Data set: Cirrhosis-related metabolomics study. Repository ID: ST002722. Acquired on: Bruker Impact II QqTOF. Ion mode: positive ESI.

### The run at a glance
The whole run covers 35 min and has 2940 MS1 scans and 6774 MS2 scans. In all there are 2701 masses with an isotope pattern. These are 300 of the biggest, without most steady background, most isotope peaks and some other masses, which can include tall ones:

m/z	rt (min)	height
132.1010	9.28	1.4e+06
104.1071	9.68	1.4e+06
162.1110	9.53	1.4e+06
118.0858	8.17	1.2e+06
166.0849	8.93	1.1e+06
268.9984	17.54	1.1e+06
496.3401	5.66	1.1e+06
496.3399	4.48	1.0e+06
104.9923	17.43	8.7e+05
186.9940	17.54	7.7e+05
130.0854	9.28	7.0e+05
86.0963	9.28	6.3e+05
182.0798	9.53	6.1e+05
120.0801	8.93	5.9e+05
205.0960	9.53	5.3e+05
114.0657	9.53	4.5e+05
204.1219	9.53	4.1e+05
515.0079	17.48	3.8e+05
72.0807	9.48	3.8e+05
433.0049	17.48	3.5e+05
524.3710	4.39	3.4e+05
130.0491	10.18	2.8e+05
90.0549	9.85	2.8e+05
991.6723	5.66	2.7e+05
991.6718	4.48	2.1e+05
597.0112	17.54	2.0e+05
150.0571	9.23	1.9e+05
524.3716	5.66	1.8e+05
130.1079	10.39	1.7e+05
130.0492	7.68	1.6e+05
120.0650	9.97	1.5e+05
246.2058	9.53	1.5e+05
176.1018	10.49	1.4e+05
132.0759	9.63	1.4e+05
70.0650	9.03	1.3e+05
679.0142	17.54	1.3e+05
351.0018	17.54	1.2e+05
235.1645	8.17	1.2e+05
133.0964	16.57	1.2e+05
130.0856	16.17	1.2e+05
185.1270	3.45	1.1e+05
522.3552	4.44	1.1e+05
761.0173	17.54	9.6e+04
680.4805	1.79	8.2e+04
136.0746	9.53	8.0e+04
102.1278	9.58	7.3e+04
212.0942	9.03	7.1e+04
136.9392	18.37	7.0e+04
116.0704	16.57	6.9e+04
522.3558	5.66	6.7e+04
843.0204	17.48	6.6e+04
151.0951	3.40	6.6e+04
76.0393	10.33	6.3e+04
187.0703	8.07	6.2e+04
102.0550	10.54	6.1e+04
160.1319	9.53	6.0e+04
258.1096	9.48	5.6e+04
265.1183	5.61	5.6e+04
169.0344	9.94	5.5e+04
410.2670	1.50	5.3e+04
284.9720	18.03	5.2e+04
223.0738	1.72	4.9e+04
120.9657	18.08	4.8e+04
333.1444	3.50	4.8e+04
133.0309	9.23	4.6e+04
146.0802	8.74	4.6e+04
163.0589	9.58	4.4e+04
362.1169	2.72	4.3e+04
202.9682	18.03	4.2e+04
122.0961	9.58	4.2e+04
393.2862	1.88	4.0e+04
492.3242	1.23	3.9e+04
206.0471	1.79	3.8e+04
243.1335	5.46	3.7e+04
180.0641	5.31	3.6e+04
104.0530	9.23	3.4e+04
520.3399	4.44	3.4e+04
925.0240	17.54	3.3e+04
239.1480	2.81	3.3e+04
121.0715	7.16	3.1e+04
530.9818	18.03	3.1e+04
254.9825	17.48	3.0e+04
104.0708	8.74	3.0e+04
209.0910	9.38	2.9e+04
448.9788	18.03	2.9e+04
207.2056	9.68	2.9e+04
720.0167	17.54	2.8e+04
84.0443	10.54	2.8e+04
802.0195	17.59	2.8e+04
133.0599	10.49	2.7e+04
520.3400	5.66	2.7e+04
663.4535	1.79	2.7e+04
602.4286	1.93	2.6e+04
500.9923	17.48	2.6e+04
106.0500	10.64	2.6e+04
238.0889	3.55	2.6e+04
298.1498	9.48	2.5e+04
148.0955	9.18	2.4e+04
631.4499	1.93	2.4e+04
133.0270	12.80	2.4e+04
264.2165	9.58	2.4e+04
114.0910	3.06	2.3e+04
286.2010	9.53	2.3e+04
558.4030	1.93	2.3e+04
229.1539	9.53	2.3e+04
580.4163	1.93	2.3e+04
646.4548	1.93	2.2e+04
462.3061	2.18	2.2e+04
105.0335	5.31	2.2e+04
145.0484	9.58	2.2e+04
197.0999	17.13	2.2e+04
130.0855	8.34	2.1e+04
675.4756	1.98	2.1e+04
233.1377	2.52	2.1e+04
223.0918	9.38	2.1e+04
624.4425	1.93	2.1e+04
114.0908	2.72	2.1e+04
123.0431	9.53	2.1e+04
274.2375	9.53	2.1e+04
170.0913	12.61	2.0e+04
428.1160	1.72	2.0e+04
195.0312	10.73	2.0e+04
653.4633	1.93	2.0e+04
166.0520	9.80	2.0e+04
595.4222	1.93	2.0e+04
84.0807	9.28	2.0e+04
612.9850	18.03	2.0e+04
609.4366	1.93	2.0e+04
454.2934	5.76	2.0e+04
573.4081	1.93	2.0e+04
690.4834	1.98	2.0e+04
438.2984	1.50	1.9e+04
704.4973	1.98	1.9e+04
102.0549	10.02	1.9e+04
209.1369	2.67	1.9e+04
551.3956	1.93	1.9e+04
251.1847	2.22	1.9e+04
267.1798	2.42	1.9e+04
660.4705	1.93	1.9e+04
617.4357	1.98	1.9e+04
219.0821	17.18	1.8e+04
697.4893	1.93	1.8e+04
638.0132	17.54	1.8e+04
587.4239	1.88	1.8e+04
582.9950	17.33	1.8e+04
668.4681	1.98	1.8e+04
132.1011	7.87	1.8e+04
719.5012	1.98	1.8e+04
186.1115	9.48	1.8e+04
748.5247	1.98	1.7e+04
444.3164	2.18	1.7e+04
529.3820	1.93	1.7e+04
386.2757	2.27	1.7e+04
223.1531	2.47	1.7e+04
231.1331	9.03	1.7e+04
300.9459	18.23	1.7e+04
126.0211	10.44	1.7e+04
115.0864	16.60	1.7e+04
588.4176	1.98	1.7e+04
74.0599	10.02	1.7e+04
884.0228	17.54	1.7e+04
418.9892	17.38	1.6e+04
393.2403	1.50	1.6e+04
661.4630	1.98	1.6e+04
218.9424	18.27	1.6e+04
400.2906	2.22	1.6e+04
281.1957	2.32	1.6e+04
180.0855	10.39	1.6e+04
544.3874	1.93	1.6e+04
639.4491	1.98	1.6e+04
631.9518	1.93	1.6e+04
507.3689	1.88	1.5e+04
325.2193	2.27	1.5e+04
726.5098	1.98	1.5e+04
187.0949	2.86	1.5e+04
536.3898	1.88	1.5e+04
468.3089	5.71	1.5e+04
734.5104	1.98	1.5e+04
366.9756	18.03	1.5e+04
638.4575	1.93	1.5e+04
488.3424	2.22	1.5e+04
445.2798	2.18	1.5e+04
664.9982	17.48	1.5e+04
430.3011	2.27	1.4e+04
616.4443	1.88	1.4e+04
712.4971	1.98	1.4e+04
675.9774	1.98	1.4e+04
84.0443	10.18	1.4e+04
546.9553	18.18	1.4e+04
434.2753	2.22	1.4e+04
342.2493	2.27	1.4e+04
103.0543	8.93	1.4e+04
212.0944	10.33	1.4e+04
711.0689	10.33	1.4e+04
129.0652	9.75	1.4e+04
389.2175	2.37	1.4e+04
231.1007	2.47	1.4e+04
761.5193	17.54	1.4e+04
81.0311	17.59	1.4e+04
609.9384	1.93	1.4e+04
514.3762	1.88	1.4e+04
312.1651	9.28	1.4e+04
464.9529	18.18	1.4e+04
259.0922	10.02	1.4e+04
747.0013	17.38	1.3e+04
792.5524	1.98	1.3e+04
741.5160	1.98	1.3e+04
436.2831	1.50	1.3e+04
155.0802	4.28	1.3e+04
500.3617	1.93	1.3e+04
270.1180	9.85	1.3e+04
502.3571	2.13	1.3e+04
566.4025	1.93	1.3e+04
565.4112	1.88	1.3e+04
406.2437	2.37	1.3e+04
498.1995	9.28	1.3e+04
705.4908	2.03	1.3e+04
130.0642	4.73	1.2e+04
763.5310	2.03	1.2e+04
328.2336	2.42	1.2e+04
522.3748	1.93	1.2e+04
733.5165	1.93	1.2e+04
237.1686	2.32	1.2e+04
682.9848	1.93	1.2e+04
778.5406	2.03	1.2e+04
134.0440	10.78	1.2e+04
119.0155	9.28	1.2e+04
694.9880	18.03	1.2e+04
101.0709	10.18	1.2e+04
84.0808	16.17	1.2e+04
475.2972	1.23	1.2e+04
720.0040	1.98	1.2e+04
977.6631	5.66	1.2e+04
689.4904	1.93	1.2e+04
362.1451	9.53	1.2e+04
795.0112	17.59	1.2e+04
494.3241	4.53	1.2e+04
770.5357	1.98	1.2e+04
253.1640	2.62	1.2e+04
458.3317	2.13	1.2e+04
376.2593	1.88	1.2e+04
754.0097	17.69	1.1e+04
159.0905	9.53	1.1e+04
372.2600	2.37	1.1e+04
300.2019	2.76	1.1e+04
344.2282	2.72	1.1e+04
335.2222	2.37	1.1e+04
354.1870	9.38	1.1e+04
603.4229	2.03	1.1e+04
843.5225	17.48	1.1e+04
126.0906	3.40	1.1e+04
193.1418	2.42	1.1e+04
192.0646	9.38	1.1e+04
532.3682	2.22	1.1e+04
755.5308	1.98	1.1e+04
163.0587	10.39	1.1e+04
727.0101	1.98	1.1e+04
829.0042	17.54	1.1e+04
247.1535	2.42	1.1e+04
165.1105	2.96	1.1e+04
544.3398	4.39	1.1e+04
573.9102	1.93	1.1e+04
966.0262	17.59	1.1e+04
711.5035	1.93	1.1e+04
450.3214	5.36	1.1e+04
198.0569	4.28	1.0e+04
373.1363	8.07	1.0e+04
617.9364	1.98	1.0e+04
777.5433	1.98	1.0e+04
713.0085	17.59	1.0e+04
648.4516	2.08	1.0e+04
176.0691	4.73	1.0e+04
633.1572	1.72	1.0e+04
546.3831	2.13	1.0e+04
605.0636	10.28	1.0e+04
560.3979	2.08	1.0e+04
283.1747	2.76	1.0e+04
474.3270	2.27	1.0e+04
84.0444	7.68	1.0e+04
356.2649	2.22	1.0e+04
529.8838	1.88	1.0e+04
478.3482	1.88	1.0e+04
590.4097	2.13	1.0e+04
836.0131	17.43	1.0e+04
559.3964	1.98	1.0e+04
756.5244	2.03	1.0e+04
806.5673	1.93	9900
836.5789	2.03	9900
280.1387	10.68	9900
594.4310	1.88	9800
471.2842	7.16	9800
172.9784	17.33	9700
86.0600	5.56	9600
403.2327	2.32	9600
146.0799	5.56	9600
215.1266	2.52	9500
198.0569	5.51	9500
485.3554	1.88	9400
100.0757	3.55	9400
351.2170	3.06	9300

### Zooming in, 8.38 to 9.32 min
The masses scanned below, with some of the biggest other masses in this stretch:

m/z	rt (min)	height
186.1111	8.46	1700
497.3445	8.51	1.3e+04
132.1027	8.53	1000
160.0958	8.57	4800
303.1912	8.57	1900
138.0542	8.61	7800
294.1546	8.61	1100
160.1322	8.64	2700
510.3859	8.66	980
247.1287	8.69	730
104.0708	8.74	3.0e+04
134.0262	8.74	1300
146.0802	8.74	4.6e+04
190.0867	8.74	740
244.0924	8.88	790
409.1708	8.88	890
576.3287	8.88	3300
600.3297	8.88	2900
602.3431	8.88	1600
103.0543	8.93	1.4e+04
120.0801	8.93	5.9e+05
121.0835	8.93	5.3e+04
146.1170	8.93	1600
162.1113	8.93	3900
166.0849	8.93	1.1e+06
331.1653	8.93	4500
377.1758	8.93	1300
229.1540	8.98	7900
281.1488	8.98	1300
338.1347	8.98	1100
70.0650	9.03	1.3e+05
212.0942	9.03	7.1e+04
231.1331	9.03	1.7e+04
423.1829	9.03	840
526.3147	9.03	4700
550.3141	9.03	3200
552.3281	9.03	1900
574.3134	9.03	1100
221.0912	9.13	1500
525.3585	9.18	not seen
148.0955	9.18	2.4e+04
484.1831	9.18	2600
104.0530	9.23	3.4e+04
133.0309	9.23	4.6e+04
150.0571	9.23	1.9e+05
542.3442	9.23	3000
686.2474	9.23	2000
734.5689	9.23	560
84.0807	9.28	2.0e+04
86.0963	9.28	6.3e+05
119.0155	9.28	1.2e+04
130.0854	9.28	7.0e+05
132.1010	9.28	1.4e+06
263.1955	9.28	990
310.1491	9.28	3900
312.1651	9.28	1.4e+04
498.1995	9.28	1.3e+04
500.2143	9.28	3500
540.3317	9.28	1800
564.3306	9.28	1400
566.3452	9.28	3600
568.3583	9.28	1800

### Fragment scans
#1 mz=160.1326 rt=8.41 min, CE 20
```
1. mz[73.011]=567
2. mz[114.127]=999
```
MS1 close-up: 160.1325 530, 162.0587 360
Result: Composition C8H18NO2+; not identified further. Confidence 0.94.
Annotated peaks: 114.127 = C7H16N+ (CH2O2 lost)

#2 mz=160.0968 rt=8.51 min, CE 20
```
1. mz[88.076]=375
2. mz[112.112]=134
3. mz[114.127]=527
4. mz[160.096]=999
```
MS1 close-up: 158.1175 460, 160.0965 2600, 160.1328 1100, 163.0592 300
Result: Composition C7H14NO3+; not identified further. This scan alone may not settle the call.

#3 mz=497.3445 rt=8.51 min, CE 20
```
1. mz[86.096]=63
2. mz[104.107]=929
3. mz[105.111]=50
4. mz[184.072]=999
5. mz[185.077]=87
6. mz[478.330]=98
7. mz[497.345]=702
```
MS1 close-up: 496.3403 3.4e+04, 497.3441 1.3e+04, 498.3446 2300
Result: Tentative composition C24H51NO7P+. The selected precursor is its M+1 isotope peak. Confidence 0.85.

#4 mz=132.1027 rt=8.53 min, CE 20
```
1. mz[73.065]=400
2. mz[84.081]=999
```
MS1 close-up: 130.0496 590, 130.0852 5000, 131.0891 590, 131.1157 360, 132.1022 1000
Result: Tentative composition C6H14NO2+. Confidence 0.75.
Annotated peaks: 84.081 = C5H10N+ (CH4O2 lost); 73.065 = C4H9O+ (C2H5NO lost)

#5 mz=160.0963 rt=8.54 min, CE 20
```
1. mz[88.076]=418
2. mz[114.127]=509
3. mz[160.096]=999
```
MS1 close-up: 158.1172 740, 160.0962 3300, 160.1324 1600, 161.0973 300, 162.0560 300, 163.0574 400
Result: Composition C7H14NO3+; not identified further. This scan alone may not settle the call.

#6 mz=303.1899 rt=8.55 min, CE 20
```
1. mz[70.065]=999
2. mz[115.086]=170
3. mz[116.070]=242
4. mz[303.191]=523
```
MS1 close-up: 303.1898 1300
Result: Tentatively 9-[[(1S)-4-amino-1-carboxybutyl]amino]-9-oxononanoic acid, NCCCC(NC(=O)CCCCCCCC(=O)O)C(=O)O (C14H26N2O5, [M+H]+). Confidence 0.53.
Annotated peaks: 303.191 = precursor; 116.070 = C5H10NO2+; 115.086 = C5H11N2O+; 70.065 = C4H8N+
Chance of each structure for C14H26N2O5 [M+H]+: 53% 9-[[(1S)-4-amino-1-carboxybutyl]amino]-9-oxononanoic acid, NCCCC(NC(=O)CCCCCCCC(=O)O)C(=O)O; 47% something else

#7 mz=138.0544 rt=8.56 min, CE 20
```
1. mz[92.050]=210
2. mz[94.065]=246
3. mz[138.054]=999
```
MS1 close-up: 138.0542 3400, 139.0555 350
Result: Composition C7H8NO2+; not identified further. Confidence 1.00.
Annotated peaks: 138.054 = precursor; 94.065 = C6H8N+ (CO2 lost); 92.050 = C6H6N+ (CH2O2 lost)

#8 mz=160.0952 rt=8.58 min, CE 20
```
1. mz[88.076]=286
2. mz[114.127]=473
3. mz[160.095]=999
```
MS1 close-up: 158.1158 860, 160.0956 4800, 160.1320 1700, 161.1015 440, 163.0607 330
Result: Composition C7H14NO3+; not identified further. This scan alone may not settle the call.

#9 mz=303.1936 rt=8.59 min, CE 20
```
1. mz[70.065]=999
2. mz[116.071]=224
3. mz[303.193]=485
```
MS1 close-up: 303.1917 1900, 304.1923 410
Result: Ion C14H27N2O5+, likely [M+H]+ of C14H26N2O5; structure open. Confidence 0.92. Class: Carboxylic acids and derivatives. This scan alone may not settle the call.
Annotated peaks: 303.193 = precursor; 116.071 = C5H10NO2+; 70.065 = C4H8N+
Chance of each structure for C14H26N2O5 [M+H]+: 47% 9-[[(1S)-4-amino-1-carboxybutyl]amino]-9-oxononanoic acid, NCCCC(NC(=O)CCCCCCCC(=O)O)C(=O)O; 53% something else

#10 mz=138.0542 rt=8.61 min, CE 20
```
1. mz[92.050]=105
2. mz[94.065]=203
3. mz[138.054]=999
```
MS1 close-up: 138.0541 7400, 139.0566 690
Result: Composition C7H8NO2+; not identified further. Confidence 1.00.
Annotated peaks: 138.054 = precursor; 94.065 = C6H8N+ (CO2 lost); 92.050 = C6H6N+ (CH2O2 lost)

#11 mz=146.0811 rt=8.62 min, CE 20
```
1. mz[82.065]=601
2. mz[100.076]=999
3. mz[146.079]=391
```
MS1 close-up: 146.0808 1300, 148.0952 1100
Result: Ion C6H12NO3+, likely [M+H]+ of C6H11NO3; structure open. Confidence 0.99. Class: Carboxylic acids and derivatives.
Annotated peaks: 146.079 = precursor; 100.076 = C5H10NO+ (CH2O2 lost); 82.065 = C5H8N+ (CH2O2 + H2O lost)
Chance of each structure for C6H11NO3 [M+H]+: 30% CN1CC(O)CC1C(=O)O; 9% O=C(O)C1CCC(O)CN1; 61% something else

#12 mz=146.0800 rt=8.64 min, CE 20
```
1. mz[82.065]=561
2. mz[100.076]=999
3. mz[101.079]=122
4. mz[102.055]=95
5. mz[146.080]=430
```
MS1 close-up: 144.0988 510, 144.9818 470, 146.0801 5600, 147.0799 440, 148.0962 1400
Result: Ion C6H12NO3+, likely [M+H]+ of C6H11NO3; structure open. Confidence 0.93. Class: Carboxylic acids and derivatives. This scan alone may not settle the call.
Annotated peaks: 146.080 = precursor; 102.055 = C4H8NO2+ (C2H4O lost); 100.076 = C5H10NO+ (CH2O2 lost); 82.065 = C5H8N+ (CH2O2 + H2O lost)
Chance of each structure for C6H11NO3 [M+H]+: 27% CN1CC(O)CC1C(=O)O; 8% O=C(O)C1CCC(O)CN1; 65% something else

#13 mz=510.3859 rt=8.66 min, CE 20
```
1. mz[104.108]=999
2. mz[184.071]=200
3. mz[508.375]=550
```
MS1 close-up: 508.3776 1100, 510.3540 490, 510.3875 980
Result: Ion C26H57NO6P+, likely [M+H]+ of C26H56NO6P; structure open. Confidence 0.96. Class: Glycerophospholipids.
Annotated peaks: 184.071 = C5H15NO4P+; 104.108 = C5H14NO+

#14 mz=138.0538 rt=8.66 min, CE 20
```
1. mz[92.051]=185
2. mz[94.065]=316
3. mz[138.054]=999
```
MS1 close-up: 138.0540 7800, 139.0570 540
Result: Composition C7H8NO2+; not identified further. Confidence 1.00.
Annotated peaks: 138.054 = precursor; 94.065 = C6H8N+ (CO2 lost); 92.051 = C6H6N+ (CH2O2 lost)

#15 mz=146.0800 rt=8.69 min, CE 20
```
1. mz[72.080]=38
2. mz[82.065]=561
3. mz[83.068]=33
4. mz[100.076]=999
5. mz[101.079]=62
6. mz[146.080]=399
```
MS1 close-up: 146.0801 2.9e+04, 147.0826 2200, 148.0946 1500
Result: Ion C6H12NO3+, likely [M+H]+ of C6H11NO3; structure open. Confidence 0.85. Class: Carboxylic acids and derivatives. This scan alone may not settle the call.
Annotated peaks: 146.080 = precursor; 100.076 = C5H10NO+ (CH2O2 lost); 82.065 = C5H8N+ (CH2O2 + H2O lost)
Chance of each structure for C6H11NO3 [M+H]+: 24% CN1CC(O)CC1C(=O)O; 7% O=C(O)C1CCC(O)CN1; 69% something else

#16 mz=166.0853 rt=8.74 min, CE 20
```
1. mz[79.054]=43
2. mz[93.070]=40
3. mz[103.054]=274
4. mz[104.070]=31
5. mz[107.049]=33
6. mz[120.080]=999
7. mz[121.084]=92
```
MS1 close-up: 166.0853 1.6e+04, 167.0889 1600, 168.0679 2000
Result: Phenylalanine, NC(Cc1ccccc1)C(=O)O; C9H11NO2, [M+H]+. No standard was run. Confidence 0.95. Class: Carboxylic acids and derivatives.
Annotated peaks: 120.080 = C8H10N+ phenylalanine immonium; 103.054 = C8H7+ (CH5NO2 lost); 79.054 = C6H7+ from *c1ccccc1
Chance of each structure for C9H11NO2 [M+H]+: 95% Phenylalanine, NC(Cc1ccccc1)C(=O)O; 5% something else

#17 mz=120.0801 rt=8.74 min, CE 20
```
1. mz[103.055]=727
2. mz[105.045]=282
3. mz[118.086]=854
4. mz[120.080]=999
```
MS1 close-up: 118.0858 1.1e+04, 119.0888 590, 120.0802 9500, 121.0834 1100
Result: Elutes with scan 16, whose fragments include this mass, so it may be a piece formed before the scan. Going by this scan only: Composition C8H10N+; not identified further. This scan alone may not settle the call.

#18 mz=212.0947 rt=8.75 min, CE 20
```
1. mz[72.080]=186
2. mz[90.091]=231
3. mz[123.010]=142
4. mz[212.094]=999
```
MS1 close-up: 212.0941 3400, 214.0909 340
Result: Composition C7H18NO4S+; not identified further. Confidence 1.00. Class: Organic sulfonic acids and derivatives.
Annotated peaks: 212.094 = precursor; 123.010 = C3H7O3S+ (C4H11NO lost); 90.091 = C4H12NO+; 72.080 = C4H10N+

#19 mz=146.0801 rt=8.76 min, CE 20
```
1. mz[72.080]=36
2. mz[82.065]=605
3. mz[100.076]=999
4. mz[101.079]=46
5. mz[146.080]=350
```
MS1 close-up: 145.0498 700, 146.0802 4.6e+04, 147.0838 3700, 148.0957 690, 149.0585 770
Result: Ion C6H12NO3+, likely [M+H]+ of C6H11NO3; structure open. Confidence 0.91. Class: Carboxylic acids and derivatives. This scan alone may not settle the call.
Annotated peaks: 146.080 = precursor; 100.076 = C5H10NO+ (CH2O2 lost); 82.065 = C5H8N+ (CH2O2 + H2O lost)
Chance of each structure for C6H11NO3 [M+H]+: 27% CN1CC(O)CC1C(=O)O; 8% O=C(O)C1CCC(O)CN1; 65% something else

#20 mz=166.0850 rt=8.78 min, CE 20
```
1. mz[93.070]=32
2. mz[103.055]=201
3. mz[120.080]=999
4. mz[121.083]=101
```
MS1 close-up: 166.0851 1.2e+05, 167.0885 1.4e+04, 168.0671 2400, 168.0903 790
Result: Phenylalanine, NC(Cc1ccccc1)C(=O)O; C9H11NO2, [M+H]+. No standard was run. Confidence 0.95.
Annotated peaks: 120.080 = C8H10N+ phenylalanine immonium; 103.055 = C8H7+ (CH5NO2 lost)
Chance of each structure for C9H11NO2 [M+H]+: 95% Phenylalanine, NC(Cc1ccccc1)C(=O)O; 5% something else

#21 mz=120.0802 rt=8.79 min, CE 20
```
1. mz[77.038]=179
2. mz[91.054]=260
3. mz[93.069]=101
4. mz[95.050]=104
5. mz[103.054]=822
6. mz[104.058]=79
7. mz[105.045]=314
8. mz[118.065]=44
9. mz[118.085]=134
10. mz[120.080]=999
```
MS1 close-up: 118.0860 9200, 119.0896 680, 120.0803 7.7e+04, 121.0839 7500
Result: Appears at about the same time as scan 16, whose fragments include this mass, so it may be a piece formed before the scan. From this scan alone: Composition C8H10N+; not identified further. May be an in-source fragment. Confidence 1.00.
Annotated peaks: 120.080 = precursor; 103.054 = C8H7+ (NH3 lost); 93.069 = C7H9+ (HCN lost); 91.054 = C7H7+ (CH3N lost); 77.038 = C6H5+ (C2H5N lost)

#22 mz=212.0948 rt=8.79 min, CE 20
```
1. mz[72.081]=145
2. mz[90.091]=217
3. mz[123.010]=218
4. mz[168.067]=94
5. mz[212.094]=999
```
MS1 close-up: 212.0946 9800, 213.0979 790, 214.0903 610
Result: Composition C7H18NO4S+; not identified further. Confidence 1.00. Class: Organic sulfonic acids and derivatives.
Annotated peaks: 212.094 = precursor; 168.067 = C5H14NO3S+ (C2H4O lost); 123.010 = C3H7O3S+ (C4H11NO lost); 90.091 = C4H12NO+; 72.081 = C4H10N+

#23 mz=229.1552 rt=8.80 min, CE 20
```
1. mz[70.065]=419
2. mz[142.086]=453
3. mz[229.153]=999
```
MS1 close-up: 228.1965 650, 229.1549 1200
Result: Tentative composition C11H21N2O3+. Confidence 0.78.
Annotated peaks: 229.153 = precursor; 142.086 = C7H12NO2+ (C4H9NO lost); 70.065 = C4H8N+

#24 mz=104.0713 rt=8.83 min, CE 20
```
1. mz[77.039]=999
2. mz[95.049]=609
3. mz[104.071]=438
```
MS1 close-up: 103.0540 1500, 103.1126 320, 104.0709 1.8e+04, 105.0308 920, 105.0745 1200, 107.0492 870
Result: Tentative composition C4H10NO2+. May be an in-source fragment.

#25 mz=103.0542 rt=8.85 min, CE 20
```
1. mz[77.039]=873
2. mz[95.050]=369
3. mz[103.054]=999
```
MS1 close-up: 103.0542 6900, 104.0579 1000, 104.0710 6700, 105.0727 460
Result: Appears at about the same time as scan 16, which has this ion among its fragments, so it may be a piece broken off in the ion source. Without that clue: Composition C8H7+; not identified further. Confidence 1.00.
Annotated peaks: 103.054 = precursor; 77.039 = C6H5+ (C2H2 lost)

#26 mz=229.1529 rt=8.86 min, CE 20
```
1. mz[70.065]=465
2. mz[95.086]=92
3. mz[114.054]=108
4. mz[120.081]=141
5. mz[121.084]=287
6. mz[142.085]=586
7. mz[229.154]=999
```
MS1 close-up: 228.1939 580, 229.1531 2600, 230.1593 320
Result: Tentatively Tmap, CC(C(=O)N1CCCC1C(=O)[O-])[N+](C)(C)C (C11H21N2O3, [M]+). Confidence 0.64. Class: Carboxylic acids and derivatives. This scan alone may not settle the call.
Annotated peaks: 229.154 = precursor; 142.085 = C7H12NO2+ (C4H9NO lost); 121.084 = C5H13O3+; 120.081 = C8H10N+; 114.054 = C5H8NO2+; 95.086 = C7H11+; 70.065 = C4H8N+
Chance of each structure for C11H20N2O3 [M]+: 64% Tmap, CC(C(=O)N1CCCC1C(=O)[O-])[N+](C)(C)C; 36% something else

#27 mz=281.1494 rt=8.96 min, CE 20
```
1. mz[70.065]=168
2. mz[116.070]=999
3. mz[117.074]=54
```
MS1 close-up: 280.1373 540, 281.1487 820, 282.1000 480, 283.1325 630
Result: Tentative composition C14H21N2O4+. This spectrum alone may not be enough to confirm it. Confidence 0.78.
Annotated peaks: 116.070 = C5H10NO2+; 70.065 = C4H8N+
Chance of each structure for C14H20N2O4 [M+H]+: 15% COC(=O)C(Cc1ccccc1)NC(=O)C(N)C(C)O (in silico); 85% something else

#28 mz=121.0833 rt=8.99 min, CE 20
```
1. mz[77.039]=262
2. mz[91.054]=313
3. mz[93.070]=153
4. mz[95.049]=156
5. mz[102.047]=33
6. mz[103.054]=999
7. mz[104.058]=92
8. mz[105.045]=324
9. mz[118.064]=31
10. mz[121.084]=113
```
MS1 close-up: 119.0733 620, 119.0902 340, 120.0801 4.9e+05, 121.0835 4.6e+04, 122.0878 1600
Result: Tentative composition C8H10N+. The selected precursor is its M+1 isotope peak. Confidence 0.80.

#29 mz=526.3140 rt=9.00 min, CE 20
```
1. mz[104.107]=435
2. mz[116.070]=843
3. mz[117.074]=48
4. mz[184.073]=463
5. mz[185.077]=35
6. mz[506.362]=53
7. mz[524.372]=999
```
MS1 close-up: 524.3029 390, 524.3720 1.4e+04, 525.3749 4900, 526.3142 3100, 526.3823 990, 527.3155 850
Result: Tentative composition C24H49NO9P+. This spectrum alone may not be enough to confirm it. Confidence 0.81.
Annotated peaks: 184.073 = C5H15NO4P+; 116.070 = C5H10NO2+; 104.107 = C5H14NO+

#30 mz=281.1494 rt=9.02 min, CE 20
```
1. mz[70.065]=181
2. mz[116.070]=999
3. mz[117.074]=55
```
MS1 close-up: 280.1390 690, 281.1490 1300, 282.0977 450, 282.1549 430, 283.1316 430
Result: Tentative composition C14H21N2O4+. This spectrum alone may not be enough to confirm it. Confidence 0.77.
Annotated peaks: 116.070 = C5H10NO2+; 70.065 = C4H8N+
Chance of each structure for C14H20N2O4 [M+H]+: 15% COC(=O)C(Cc1ccccc1)NC(=O)C(N)C(C)O (in silico); 85% something else

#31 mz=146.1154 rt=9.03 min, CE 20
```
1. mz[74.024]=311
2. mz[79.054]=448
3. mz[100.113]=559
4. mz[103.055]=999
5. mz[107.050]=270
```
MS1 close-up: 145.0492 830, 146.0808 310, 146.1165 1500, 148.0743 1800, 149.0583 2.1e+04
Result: Composition C7H16NO2+; not identified further. Confidence 0.93.
Annotated peaks: 100.113 = C6H14N+ (CH2O2 lost); 79.054 = C6H7+; 74.024 = C2H4NO2+ (C5H12 lost)

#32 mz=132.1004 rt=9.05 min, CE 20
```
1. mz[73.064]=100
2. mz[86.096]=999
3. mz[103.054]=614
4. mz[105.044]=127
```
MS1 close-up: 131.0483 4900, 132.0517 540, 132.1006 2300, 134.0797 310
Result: [M+H]+ of C6H13NO2; a weak lead is Leucine, CC(C)CC(N)C(=O)O or something close to it. Confidence 0.54. Class: Carboxylic acids and derivatives. This scan alone may not settle the call.
Annotated peaks: 86.096 = C5H12N+ (CH2O2 lost); 73.064 = C4H9O+ (C2H5NO lost)

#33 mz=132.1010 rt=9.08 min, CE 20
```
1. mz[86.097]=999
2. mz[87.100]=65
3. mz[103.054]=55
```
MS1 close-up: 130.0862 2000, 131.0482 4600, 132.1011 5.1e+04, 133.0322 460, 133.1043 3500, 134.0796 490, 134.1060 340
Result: [M+H]+ of C6H13NO2; a weak lead is Leucine, CC(C)CC(N)C(=O)O or something close to it. Confidence 0.58. Class: Carboxylic acids and derivatives.
Annotated peaks: 86.097 = C5H12N+ (CH2O2 lost)

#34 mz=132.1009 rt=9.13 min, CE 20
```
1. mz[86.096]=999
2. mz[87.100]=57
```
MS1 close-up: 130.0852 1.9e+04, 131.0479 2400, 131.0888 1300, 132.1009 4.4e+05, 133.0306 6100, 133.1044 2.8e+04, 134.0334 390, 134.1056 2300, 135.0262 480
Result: [M+H]+ of C6H13NO2; a weak lead is Leucine, CC(C)CC(N)C(=O)O or something close to it. Confidence 0.60.
Annotated peaks: 86.096 = C5H12N+ (CH2O2 lost)

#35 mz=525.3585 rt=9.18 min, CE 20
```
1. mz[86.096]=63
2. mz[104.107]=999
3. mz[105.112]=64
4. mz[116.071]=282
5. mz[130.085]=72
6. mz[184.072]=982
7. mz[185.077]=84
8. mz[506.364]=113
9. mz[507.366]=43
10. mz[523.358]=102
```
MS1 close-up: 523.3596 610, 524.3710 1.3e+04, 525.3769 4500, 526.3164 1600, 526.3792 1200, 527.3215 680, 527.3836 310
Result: Tentative composition C25H54N2O7P+. Confidence 0.85. Class: Glycerophospholipids.
Annotated peaks: 184.072 = C5H15NO4P+; 130.085 = C6H12NO2+; 116.071 = C5H10NO2+; 104.107 = C5H14NO+; 86.096 = C5H12N+

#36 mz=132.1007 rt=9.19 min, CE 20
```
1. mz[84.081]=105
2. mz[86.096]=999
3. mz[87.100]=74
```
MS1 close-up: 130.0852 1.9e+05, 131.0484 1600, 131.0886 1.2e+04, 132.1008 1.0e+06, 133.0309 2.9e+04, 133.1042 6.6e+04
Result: [M+H]+ of C6H13NO2; a weak lead is Leucine, CC(C)CC(N)C(=O)O or something close to it. Confidence 0.60.
Annotated peaks: 86.096 = C5H12N+ (CH2O2 lost); 84.081 = C5H10N+ (CH4O2 lost)

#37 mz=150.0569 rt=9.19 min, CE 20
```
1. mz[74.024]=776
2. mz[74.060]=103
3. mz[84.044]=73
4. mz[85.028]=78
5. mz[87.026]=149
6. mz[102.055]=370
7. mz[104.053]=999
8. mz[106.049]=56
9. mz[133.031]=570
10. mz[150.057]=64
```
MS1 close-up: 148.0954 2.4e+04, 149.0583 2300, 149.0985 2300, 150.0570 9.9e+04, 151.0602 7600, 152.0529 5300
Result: Likely Methionine, CSCCC(N)C(=O)O (C5H11NO2S, [M+H]+). Confidence 0.85. Class: Carboxylic acids and derivatives.
Annotated peaks: 150.057 = precursor; 133.031 = C5H9O2S+ (NH3 lost); 104.053 = C4H10NS+ (CH2O2 lost); 102.055 = C4H8NO2+ (CH4S lost); 87.026 = C4H7S+ (CH5NO2 lost); 85.028 = C4H5O2+; 84.044 = C4H6NO+; 74.060 = C3H8NO+ (C2H4OS lost); 74.024 = C2H4NO2+ (C3H8S lost)
Chance of each structure for C5H11NO2S [M+H]+: 85% Methionine, CSCCC(N)C(=O)O; 15% something else

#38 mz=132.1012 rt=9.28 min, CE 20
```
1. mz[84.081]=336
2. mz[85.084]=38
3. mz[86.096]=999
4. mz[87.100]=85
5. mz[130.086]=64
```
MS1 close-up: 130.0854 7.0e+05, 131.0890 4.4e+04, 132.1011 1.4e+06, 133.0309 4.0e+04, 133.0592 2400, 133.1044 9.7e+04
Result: [M+H]+ of C6H13NO2; a weak lead is Leucine, CC(C)CC(N)C(=O)O or something close to it. Confidence 0.58. Class: Carboxylic acids and derivatives.
Annotated peaks: 86.096 = C5H12N+ (CH2O2 lost); 84.081 = C5H10N+ (CH4O2 lost)

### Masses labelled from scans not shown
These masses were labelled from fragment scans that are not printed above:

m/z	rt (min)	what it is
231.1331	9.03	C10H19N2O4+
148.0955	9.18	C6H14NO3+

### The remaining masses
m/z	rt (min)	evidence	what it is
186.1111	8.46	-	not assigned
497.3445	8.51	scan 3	perhaps an isotope peak of C24H51NO7P+
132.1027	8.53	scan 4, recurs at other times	tentatively C6H14NO2+ (perhaps background, or a peak's tail)
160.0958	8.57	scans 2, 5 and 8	probably C7H14NO3+
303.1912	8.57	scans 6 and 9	tentatively 9-[[(1S)-4-amino-1-carboxybutyl]amino]-9-oxononanoic acid, C14H26N2O5 [M+H]+
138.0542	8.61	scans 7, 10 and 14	C7H8NO2+
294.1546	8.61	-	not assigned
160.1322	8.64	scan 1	C8H18NO2+
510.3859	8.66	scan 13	probably C26H56NO6P [M+H]+
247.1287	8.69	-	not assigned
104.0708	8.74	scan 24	tentatively C4H10NO2+
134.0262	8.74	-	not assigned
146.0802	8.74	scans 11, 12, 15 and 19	probably C6H11NO3 [M+H]+
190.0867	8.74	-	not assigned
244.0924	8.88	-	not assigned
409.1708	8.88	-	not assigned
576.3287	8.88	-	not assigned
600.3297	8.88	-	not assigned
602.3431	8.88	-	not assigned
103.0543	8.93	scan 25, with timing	C8H7+, probably an in-source fragment of the molecule that gives 166.0849 (Phenylalanine)
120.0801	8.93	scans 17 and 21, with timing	C8H10N+, probably an in-source fragment of the molecule that gives 166.0849 (Phenylalanine)
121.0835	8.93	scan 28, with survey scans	probably an isotope peak of 120.0801
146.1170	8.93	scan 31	C7H16NO2+
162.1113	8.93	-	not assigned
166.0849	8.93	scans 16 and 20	Phenylalanine, C9H11NO2 [M+H]+
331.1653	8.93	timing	probably [2M+H]+ of the molecule that gives 166.0849 (Phenylalanine)
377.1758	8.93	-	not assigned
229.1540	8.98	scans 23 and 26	tentatively Tmap, C11H21N2O3 [M]+
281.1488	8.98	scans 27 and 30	tentatively C14H21N2O4+
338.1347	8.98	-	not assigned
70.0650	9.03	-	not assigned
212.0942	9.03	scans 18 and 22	C7H18NO4S+
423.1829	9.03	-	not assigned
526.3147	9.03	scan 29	tentatively C24H49NO9P+
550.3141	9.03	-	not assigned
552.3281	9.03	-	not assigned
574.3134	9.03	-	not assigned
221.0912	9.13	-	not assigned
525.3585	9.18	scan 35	tentatively C25H54N2O7P+ (not in the survey scan, so doubtful)
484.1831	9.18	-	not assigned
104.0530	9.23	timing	probably an in-source fragment of the molecule that gives 150.0571 (likely Methionine)
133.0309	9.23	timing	probably [M+H-NH3]+ of the molecule that gives 150.0571 (likely Methionine)
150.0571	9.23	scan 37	likely Methionine, C5H11NO2S [M+H]+
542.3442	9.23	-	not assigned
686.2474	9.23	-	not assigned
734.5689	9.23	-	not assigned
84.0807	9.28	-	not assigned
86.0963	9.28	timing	probably an in-source fragment of the molecule that gives 132.1010 (tentatively Leucine or an isomer)
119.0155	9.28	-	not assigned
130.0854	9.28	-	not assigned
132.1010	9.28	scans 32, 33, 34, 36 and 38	tentatively Leucine or an isomer, C6H13NO2 [M+H]+
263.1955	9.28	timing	probably [2M+H]+ of the molecule that gives 132.1010 (tentatively Leucine or an isomer)
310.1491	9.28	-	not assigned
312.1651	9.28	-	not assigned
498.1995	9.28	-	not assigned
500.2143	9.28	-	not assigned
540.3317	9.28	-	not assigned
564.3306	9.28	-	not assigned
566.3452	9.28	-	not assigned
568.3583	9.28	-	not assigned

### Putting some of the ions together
- At 8.93 min, 4 masses probably come from one molecule, Phenylalanine (C9H11NO2): 166.0849 [M+H]+, 331.1653 [2M+H]+, 103.0543 fragment and 120.0801 fragment.
- At 9.23 min, 3 masses probably come from one molecule, likely Methionine (C5H11NO2S): 150.0571 [M+H]+, 133.0309 [M+H-NH3]+ and 104.0530 fragment.
- At 9.28 min, 3 masses probably come from one molecule, tentatively Leucine or an isomer (C6H13NO2): 132.1010 [M+H]+, 263.1955 [2M+H]+ and 86.0963 fragment.